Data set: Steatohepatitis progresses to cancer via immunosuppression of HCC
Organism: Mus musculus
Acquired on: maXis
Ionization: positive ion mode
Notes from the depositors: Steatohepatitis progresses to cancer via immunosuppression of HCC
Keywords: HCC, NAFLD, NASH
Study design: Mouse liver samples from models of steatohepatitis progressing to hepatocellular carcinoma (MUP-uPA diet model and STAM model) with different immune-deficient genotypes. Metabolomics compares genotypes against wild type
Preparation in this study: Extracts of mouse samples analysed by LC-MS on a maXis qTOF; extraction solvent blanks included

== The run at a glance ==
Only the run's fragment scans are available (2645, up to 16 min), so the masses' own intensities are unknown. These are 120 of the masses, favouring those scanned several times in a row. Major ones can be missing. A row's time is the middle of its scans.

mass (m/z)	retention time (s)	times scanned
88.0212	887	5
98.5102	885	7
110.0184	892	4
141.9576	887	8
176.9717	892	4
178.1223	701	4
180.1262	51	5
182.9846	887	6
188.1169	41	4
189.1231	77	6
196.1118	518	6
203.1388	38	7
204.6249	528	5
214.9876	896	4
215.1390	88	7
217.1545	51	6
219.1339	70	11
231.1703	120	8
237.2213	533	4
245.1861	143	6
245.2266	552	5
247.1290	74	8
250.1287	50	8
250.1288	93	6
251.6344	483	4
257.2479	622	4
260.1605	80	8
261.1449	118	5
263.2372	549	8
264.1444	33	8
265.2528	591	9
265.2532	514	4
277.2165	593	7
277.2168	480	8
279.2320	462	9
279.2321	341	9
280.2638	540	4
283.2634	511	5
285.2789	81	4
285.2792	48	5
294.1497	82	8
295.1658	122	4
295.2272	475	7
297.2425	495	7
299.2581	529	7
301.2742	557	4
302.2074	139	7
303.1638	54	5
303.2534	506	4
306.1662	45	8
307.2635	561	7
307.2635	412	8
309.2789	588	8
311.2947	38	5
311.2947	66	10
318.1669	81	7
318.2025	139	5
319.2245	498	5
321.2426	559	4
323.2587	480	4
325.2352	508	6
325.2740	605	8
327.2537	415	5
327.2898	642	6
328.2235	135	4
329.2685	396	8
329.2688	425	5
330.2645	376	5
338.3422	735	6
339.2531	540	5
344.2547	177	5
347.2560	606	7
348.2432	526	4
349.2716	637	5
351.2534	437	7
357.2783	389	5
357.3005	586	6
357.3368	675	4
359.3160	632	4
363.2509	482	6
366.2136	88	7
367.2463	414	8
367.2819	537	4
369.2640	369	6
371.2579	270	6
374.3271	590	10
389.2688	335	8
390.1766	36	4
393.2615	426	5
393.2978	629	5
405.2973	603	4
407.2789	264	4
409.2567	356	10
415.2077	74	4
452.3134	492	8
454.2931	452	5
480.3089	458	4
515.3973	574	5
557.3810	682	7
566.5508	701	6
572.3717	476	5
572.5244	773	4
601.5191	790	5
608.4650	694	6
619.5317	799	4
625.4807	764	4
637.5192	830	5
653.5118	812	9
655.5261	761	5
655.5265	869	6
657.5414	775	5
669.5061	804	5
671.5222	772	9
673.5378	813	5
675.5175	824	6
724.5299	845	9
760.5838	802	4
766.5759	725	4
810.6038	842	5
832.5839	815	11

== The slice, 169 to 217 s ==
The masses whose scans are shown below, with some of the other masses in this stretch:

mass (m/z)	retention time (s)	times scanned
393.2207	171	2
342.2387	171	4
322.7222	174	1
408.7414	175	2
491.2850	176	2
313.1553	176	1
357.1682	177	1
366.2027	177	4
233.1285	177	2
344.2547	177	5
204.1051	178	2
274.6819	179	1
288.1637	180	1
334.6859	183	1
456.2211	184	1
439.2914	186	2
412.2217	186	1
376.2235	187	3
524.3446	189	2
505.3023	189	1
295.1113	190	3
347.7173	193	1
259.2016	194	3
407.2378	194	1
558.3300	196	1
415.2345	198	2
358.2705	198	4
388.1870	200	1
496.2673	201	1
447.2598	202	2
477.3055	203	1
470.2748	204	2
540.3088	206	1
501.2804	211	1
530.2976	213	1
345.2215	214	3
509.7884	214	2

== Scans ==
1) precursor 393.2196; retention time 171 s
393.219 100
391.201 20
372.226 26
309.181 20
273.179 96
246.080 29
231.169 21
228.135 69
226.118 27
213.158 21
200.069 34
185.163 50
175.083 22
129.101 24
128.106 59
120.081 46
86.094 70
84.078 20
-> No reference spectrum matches. Formula: undetermined. Low-mass fragments fit 120.081 C8H10N+.

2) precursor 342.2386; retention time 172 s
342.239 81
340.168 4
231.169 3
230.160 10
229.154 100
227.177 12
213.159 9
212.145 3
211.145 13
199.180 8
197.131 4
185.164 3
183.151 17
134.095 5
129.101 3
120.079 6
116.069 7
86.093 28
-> [M+H]+ of C17H31N3O4; probably diprotin A, CCC(C)C(N)C(=O)N1CCCC1C(=O)NC(C(=O)O)C(C)CC or a near isomer. Estimated probability 0.87. Likely class: Carboxylic acids and derivatives. This scan alone may not settle the call.
Structure candidates for C17H31N3O4 [M+H]+, most likely first:
- diprotin A, CCC(C)C(N)C(=O)N1CCCC1C(=O)NC(C(=O)O)C(C)CC, p=0.29
- Leu-Pro-Ile, CCC(C)C(NC(=O)C1CCCN1C(=O)C(N)CC(C)C)C(=O)O, p=0.06
- Ile-Pro-Leu, CCC(C)C(N)C(=O)N1CCCC1C(=O)NC(CC(C)C)C(=O)O, p=0.03
- Leu-Pro-Leu, CC(C)CC(N)C(=O)N1CCCC1C(=O)NC(CC(C)C)C(=O)O, p=0.03
- not listed, p=0.59
Assigned peaks:
- m/z 342.239 C17H32N3O4+ (precursor)
- m/z 229.154 C11H21N2O3+ (loss of C6H11NO)
- m/z 213.159 C11H21N2O2+ (loss of C6H11NO2)
- m/z 199.180 C11H23N2O+ (loss of C6H9NO3)
- m/z 197.131 C15H17+
- m/z 134.095 C9H12N+

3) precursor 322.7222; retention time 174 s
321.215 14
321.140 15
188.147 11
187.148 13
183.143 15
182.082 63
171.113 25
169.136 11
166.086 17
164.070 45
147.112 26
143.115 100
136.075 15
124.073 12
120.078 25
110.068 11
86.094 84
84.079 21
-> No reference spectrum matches. Formula: undetermined.

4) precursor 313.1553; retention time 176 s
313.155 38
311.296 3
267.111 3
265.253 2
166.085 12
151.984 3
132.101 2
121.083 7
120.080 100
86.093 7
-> Tentatively Phe-Phe, NC(Cc1ccccc1)C(=O)NC(Cc1ccccc1)C(=O)O or a related isomer (C18H20N2O3, [M+H]+). Estimated probability 0.52. Likely class: Carboxylic acids and derivatives. This scan alone may not settle the call.
Assigned peaks:
- m/z 313.155 C18H21N2O3+ (precursor)
- m/z 166.085 C9H12NO2+ (loss of C9H9NO)
- m/z 120.080 C8H10N+ (loss of C10H11NO3)

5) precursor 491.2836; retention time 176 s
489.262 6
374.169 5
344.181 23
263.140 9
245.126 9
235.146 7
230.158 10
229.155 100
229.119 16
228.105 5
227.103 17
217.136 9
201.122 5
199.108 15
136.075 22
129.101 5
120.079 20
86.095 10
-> Ion formula probably C25H39N4O6+. Estimated probability 0.57.
Assigned peaks:
- m/z 374.169 C19H24N3O5+ (loss of C6H15NO)
- m/z 344.181 C15H26N3O6+ (loss of C10H13N)
- m/z 235.146 C18H19+
- m/z 229.155 C11H21N2O3+
- m/z 229.119 C10H17N2O4+
- m/z 227.103 C10H15N2O4+
- m/z 201.122 C9H17N2O3+
- m/z 199.108 C9H15N2O3+
- m/z 136.075 C8H10NO+
- m/z 129.101 C6H13N2O+
- m/z 120.079 C8H10N+

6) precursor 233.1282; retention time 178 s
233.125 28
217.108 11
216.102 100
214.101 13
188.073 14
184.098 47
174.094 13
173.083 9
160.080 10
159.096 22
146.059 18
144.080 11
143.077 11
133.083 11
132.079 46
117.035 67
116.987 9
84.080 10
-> Tentatively Tryptophan ethyl ester, CCOC(=O)C(N)Cc1c[nH]c2ccccc12 or a related isomer (C13H16N2O2, [M+H]+). This scan alone may not settle the call. Estimated probability 0.54.
Structure candidates for C13H16N2O2 [M+H]+, most likely first:
- Tryptophan ethyl ester, CCOC(=O)C(N)Cc1c[nH]c2ccccc12, p=0.18
- not listed, p=0.82
Assigned peaks:
- m/z 217.108 C13H15NO2+•
- m/z 216.102 C13H14NO2+ (loss of NH3)
- m/z 184.098 C12H12N2+•
- m/z 146.059 C9H8NO+ (loss of C4H9NO)
- m/z 144.080 C10H10N+ (loss of C3H7NO2)
- m/z 132.079 C9H10N+ (loss of C4H7NO2)
- m/z 84.080 C5H10N+ (loss of C8H7NO2)

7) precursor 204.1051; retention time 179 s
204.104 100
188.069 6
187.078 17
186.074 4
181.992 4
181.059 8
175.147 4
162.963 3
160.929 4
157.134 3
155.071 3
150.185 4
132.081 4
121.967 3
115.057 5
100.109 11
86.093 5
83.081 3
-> Ion formula probably C9H18NO2S+.

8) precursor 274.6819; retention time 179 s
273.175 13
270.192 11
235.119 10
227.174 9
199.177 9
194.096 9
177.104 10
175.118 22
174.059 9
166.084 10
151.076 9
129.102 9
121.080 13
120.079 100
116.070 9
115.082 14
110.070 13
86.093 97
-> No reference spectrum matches. Formula: undetermined.

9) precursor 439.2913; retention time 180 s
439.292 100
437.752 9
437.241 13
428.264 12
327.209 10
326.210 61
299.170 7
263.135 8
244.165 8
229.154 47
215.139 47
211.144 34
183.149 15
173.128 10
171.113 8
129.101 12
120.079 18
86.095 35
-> Likely formula C22H38N4O5 ([M+H]+, ion C22H39N4O5+). Estimated probability 0.74.
Structure candidates for C22H38N4O5 [M+H]+, most likely first:
- CC(C)CC(N)C(=O)N1CCCC1C(=O)N1CCCC1C(=O)NC(CC(C)C)C(=O)O, p=0.08
- CCC(C)C(NC(=O)C1CCCN1C(=O)C1CCCN1C(=O)C(N)CC(C)C)C(=O)O (in silico), p=0.04
- CCC(C)C(N)C(=O)N1CCCC1C(=O)N1CCCC1C(=O)NC(C(=O)O)C(C)CC (in silico), p=0.03
- not listed, p=0.85
Assigned peaks:
- m/z 439.292 C22H39N4O5+ (precursor)
- m/z 326.210 C21H28NO2+
- m/z 299.170 C13H23N4O4+ (loss of C9H16O)
- m/z 263.135 C9H19N4O5+ (loss of C13H20)
- m/z 244.165 C11H22N3O3+ (loss of C11H17NO2)
- m/z 229.154 C11H21N2O3+
- m/z 211.144 C11H19N2O2+
- m/z 183.149 C10H19N2O+
- m/z 173.128 C8H17N2O2+

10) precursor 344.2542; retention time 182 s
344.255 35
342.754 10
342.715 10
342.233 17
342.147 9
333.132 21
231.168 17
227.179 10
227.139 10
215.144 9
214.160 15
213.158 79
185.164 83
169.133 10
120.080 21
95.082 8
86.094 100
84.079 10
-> The ion is C17H34N3O4+. This scan alone may not settle the call.

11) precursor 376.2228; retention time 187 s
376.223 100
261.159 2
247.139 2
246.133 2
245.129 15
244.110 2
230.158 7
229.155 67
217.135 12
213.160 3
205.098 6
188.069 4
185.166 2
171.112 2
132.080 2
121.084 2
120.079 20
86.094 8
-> Likely formula C20H29N3O4 ([M+H]+, ion C20H30N3O4+). This scan alone may not settle the call. Estimated probability 0.77.
Structure candidates for C20H29N3O4 [M+H]+, most likely first:
- Phe-Pro-Ile, CCC(C)C(NC(=O)C1CCCN1C(=O)C(N)Cc1ccccc1)C(=O)O, p=0.17
- Leu-Phe-Pro, CC(C)CC(N)C(=O)NC(Cc1ccccc1)C(=O)N1CCCC1C(=O)O, p=0.04
- Ile-Phe-Pro, CCC(C)C(N)C(=O)NC(Cc1ccccc1)C(=O)N1CCCC1C(=O)O, p=0.03
- not listed, p=0.76
Assigned peaks:
- m/z 376.223 C20H30N3O4+ (precursor)
- m/z 229.155 C11H21N2O3+ (loss of C9H9NO)
- m/z 213.160 C11H21N2O2+ (loss of C9H9NO2)
- m/z 188.069 C11H10NO2+ (loss of C9H20N2O2)

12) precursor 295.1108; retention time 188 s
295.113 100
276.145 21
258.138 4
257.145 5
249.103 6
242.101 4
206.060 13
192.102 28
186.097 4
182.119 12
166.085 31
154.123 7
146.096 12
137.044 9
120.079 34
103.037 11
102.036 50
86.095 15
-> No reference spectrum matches. Candidate ion formulas, none certain: C14H19N2O3S+ 0.14. Low-mass fragments fit 146.096 C10H12N+, 120.079 C8H10N+.

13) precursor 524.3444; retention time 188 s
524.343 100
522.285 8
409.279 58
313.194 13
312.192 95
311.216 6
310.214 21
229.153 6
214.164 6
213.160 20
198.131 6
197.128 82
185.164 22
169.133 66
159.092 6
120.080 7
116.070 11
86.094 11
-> Likely formula C26H45N5O6 ([M+H]+, ion C26H46N5O6+). Estimated probability 0.98. Likely class: Polypeptides.
Structure candidates for C26H45N5O6 [M+H]+, most likely first:
- CC(C)CC(NC(=O)C(N)C(C)C)C(=O)N1CCCC1C(=O)NC(C(=O)N1CCCC1C(=O)O)C(C)C, p=0.11
- CCC(C)C(NC(=O)C(N)C(C)C)C(=O)N1CCCC1C(=O)NC(C(=O)N1CCCC1C(=O)O)C(C)C (in silico), p=0.03
- not listed, p=0.86
Assigned peaks:
- m/z 524.343 C26H46N5O6+ (precursor)
- m/z 409.279 C21H37N4O4+ (loss of C5H9NO2)
- m/z 213.160 C11H21N2O2+
- m/z 197.128 C10H17N2O2+
- m/z 185.164 C10H21N2O+
- m/z 169.133 C9H17N2O+
- m/z 120.080 C8H10N+
- m/z 116.070 C5H10NO2+

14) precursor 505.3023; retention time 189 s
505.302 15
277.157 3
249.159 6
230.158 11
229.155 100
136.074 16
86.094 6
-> Tentatively CCC(C)C(NC(=O)C1CCCN1C(=O)C(NC(=O)C(N)Cc1ccc(O)cc1)C(C)CC)C(=O)O or a related isomer (C26H40N4O6, [M+H]+). Estimated probability 0.53. Likely class: Polypeptides.
Structure candidates for C26H40N4O6 [M+H]+, most likely first:
- CCC(C)C(NC(=O)C1CCCN1C(=O)C(NC(=O)C(N)Cc1ccc(O)cc1)C(C)CC)C(=O)O, p=0.38
- CCC(C)C(NC(=O)C1CCCN1C(=O)C(CC(C)C)NC(=O)C(N)Cc1ccc(O)cc1)C(=O)O (in silico), p=0.03
- CCC(C)C(NC(=O)C(N)Cc1ccc(O)cc1)C(=O)N1CCCC1C(=O)NC(CC(C)C)C(=O)O (in silico), p=0.03
- not listed, p=0.56
Assigned peaks:
- m/z 505.302 C26H41N4O6+ (precursor)
- m/z 249.159 C14H21N2O2+
- m/z 229.155 C11H21N2O3+
- m/z 136.074 C8H10NO+

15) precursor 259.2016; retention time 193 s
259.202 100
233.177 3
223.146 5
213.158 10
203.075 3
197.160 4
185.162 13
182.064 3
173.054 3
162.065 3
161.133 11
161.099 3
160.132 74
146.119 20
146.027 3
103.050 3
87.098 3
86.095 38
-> Likely formula C13H26N2O3 ([M+H]+, ion C13H27N2O3+). Estimated probability 0.85. Likely class: Carboxylic acids and derivatives. This scan alone may not settle the call.
Assigned peaks:
- m/z 259.202 C13H27N2O3+ (precursor)
- m/z 213.158 C11H21N2O2+ (loss of C2H6O)
- m/z 160.132 C8H18NO2+ (loss of C5H9NO)
- m/z 103.050 C3H7N2O2+ (loss of C10H20O)

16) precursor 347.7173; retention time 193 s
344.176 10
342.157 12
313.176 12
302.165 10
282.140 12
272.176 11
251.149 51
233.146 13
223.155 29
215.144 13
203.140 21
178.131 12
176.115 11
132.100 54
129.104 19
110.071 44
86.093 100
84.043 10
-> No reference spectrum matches. Formula: undetermined. Low-mass fragments fit 110.071 C5H8N3+, 84.043 C4H6NO+.

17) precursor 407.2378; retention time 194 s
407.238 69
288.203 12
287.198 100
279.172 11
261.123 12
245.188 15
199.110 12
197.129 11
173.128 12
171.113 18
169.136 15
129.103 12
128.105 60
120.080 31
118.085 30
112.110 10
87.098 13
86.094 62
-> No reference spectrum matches. Formula: undetermined. Low-mass fragments fit 173.128 C8H17N2O2+, 120.080 C8H10N+, 118.085 C5H12NO2+.

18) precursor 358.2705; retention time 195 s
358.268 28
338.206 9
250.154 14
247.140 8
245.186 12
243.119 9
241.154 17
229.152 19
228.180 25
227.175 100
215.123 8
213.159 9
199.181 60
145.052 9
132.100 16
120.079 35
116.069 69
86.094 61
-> The ion is C18H36N3O4+. This scan alone may not settle the call.

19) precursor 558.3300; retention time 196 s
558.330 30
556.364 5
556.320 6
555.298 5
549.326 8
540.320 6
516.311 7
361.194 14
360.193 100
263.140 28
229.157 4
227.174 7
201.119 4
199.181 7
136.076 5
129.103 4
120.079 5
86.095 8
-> Likely formula C29H43N5O6 ([M+H]+, ion C29H44N5O6+). Estimated probability 0.90. Likely class: Polypeptides. This scan alone may not settle the call.
Assigned peaks:
- m/z 558.330 C29H44N5O6+ (precursor)
- m/z 360.193 C21H28O5+•
- m/z 263.140 C17H17N3+•
- m/z 229.157 C16H21O+
- m/z 227.174 C12H23N2O2+
- m/z 199.181 C11H23N2O+
- m/z 136.076 C8H10NO+

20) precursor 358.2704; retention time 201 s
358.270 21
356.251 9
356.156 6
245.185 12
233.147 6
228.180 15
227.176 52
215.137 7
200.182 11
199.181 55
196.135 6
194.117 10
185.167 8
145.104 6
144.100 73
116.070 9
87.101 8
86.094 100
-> The ion is C18H36N3O4+. This scan alone may not settle the call.

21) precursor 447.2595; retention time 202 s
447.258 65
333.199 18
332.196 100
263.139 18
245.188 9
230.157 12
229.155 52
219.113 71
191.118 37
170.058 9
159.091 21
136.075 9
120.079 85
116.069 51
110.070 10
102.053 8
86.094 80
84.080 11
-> Likely formula C23H34N4O5 ([M+H]+, ion C23H35N4O5+). Estimated probability 0.94. Likely class: Polypeptides.
Assigned peaks:
- m/z 447.258 C23H35N4O5+ (precursor)
- m/z 332.196 C18H26N3O3+ (loss of C5H9NO2)
- m/z 219.113 C12H15N2O2+
- m/z 191.118 C11H15N2O+
- m/z 159.091 C10H11N2+
- m/z 136.075 C8H10NO+
- m/z 84.080 C5H10N+

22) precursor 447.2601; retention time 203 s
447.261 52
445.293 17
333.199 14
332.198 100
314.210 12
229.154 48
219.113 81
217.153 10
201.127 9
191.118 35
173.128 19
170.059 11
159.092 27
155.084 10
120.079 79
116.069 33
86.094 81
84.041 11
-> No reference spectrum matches. Formula: undetermined. Low-mass fragments fit 155.084 C12H11+.

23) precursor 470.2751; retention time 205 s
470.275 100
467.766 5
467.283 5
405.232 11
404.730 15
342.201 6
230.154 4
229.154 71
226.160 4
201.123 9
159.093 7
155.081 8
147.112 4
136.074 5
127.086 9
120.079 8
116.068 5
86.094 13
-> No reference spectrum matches. Formula: undetermined. Low-mass fragments fit 155.081 C7H11N2O2+, 147.112 C6H15N2O2+.

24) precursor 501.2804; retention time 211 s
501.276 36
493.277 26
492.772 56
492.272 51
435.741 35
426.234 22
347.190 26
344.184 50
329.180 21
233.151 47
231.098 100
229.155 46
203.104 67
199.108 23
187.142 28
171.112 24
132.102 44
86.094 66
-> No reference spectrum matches. Formula: undetermined.

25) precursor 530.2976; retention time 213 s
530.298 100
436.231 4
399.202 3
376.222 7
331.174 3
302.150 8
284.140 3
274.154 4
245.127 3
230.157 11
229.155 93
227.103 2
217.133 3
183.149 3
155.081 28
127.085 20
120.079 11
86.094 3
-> Likely formula C27H39N5O6 ([M+H]+, ion C27H40N5O6+). Estimated probability 0.96. Likely class: Polypeptides.
Structure candidates for C27H39N5O6 [M+H]+, most likely first:
- CCC(C)C(NC(=O)C1CCCN1C(=O)C(Cc1ccccc1)NC(=O)C1CCCN1C(=O)CN)C(=O)O, p=0.49
- CC(C)CC(NC(=O)C1CCCN1C(=O)C(Cc1ccccc1)NC(=O)C1CCCN1C(=O)CN)C(=O)O, p=0.21
- not listed, p=0.30
Assigned peaks:
- m/z 530.298 C27H40N5O6+ (precursor)
- m/z 376.222 C20H30N3O4+ (loss of C7H10N2O2)
- m/z 229.155 C11H21N2O3+
- m/z 155.081 C7H11N2O2+
- m/z 127.085 C6H11N2O+

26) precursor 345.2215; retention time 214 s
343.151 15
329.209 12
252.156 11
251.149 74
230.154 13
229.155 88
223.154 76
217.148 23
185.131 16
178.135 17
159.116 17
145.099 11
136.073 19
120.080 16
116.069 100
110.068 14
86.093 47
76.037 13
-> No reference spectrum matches. Formula: undetermined. Low-mass fragments fit 159.116 C12H15+, 120.080 C8H10N+, 116.069 C5H10NO2+.

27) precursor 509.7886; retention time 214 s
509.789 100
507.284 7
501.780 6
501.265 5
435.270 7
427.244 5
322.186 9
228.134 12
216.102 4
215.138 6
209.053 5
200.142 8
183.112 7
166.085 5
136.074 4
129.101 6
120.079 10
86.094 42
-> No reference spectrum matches. Formula: undetermined.

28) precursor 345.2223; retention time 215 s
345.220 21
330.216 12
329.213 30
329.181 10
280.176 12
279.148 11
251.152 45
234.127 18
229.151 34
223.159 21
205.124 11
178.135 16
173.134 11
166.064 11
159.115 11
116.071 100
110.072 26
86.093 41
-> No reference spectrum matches. Formula: undetermined. Low-mass fragments fit 116.071 C5H10NO2+.

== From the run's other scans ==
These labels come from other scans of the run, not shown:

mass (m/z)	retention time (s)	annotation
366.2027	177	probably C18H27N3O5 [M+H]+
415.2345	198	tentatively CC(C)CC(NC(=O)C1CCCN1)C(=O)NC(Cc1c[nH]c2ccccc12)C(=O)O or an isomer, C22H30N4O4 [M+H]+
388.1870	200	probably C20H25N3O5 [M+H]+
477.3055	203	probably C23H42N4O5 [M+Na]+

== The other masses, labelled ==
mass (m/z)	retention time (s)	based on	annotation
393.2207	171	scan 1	not assigned
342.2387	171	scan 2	likely diprotin A or an isomer, C17H31N3O4 [M+H]+
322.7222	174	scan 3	not assigned
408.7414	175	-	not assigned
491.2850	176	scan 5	tentatively C25H39N4O6+
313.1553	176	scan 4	tentatively Phe-Phe or an isomer, C18H20N2O3 [M+H]+
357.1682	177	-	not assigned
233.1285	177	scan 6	tentatively Tryptophan ethyl ester or an isomer, C13H16N2O2 [M+H]+
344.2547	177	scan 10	probably C17H34N3O4+
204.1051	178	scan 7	tentatively C9H18NO2S+
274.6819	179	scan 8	not assigned
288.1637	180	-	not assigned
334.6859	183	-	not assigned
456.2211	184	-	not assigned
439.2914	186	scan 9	probably C22H38N4O5 [M+H]+
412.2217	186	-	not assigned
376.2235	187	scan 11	probably C20H29N3O4 [M+H]+
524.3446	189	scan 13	probably C26H45N5O6 [M+H]+
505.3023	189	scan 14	tentatively CCC(C)C(NC(=O)C1CCCN1C(=O)C(NC(=O)C(N)Cc1ccc(O)cc1)C(C)CC)C(=O)O or an isomer, C26H40N4O6 [M+H]+
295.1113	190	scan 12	not assigned
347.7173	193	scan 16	not assigned
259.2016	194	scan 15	probably C13H26N2O3 [M+H]+
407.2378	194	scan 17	not assigned
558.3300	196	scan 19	probably C29H43N5O6 [M+H]+
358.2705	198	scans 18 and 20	probably C18H36N3O4+
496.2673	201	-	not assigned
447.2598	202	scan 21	probably C23H34N4O5 [M+H]+
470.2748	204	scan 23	not assigned
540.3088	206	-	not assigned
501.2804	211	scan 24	not assigned
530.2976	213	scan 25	probably C27H39N5O6 [M+H]+
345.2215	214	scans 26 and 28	not assigned
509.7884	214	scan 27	not assigned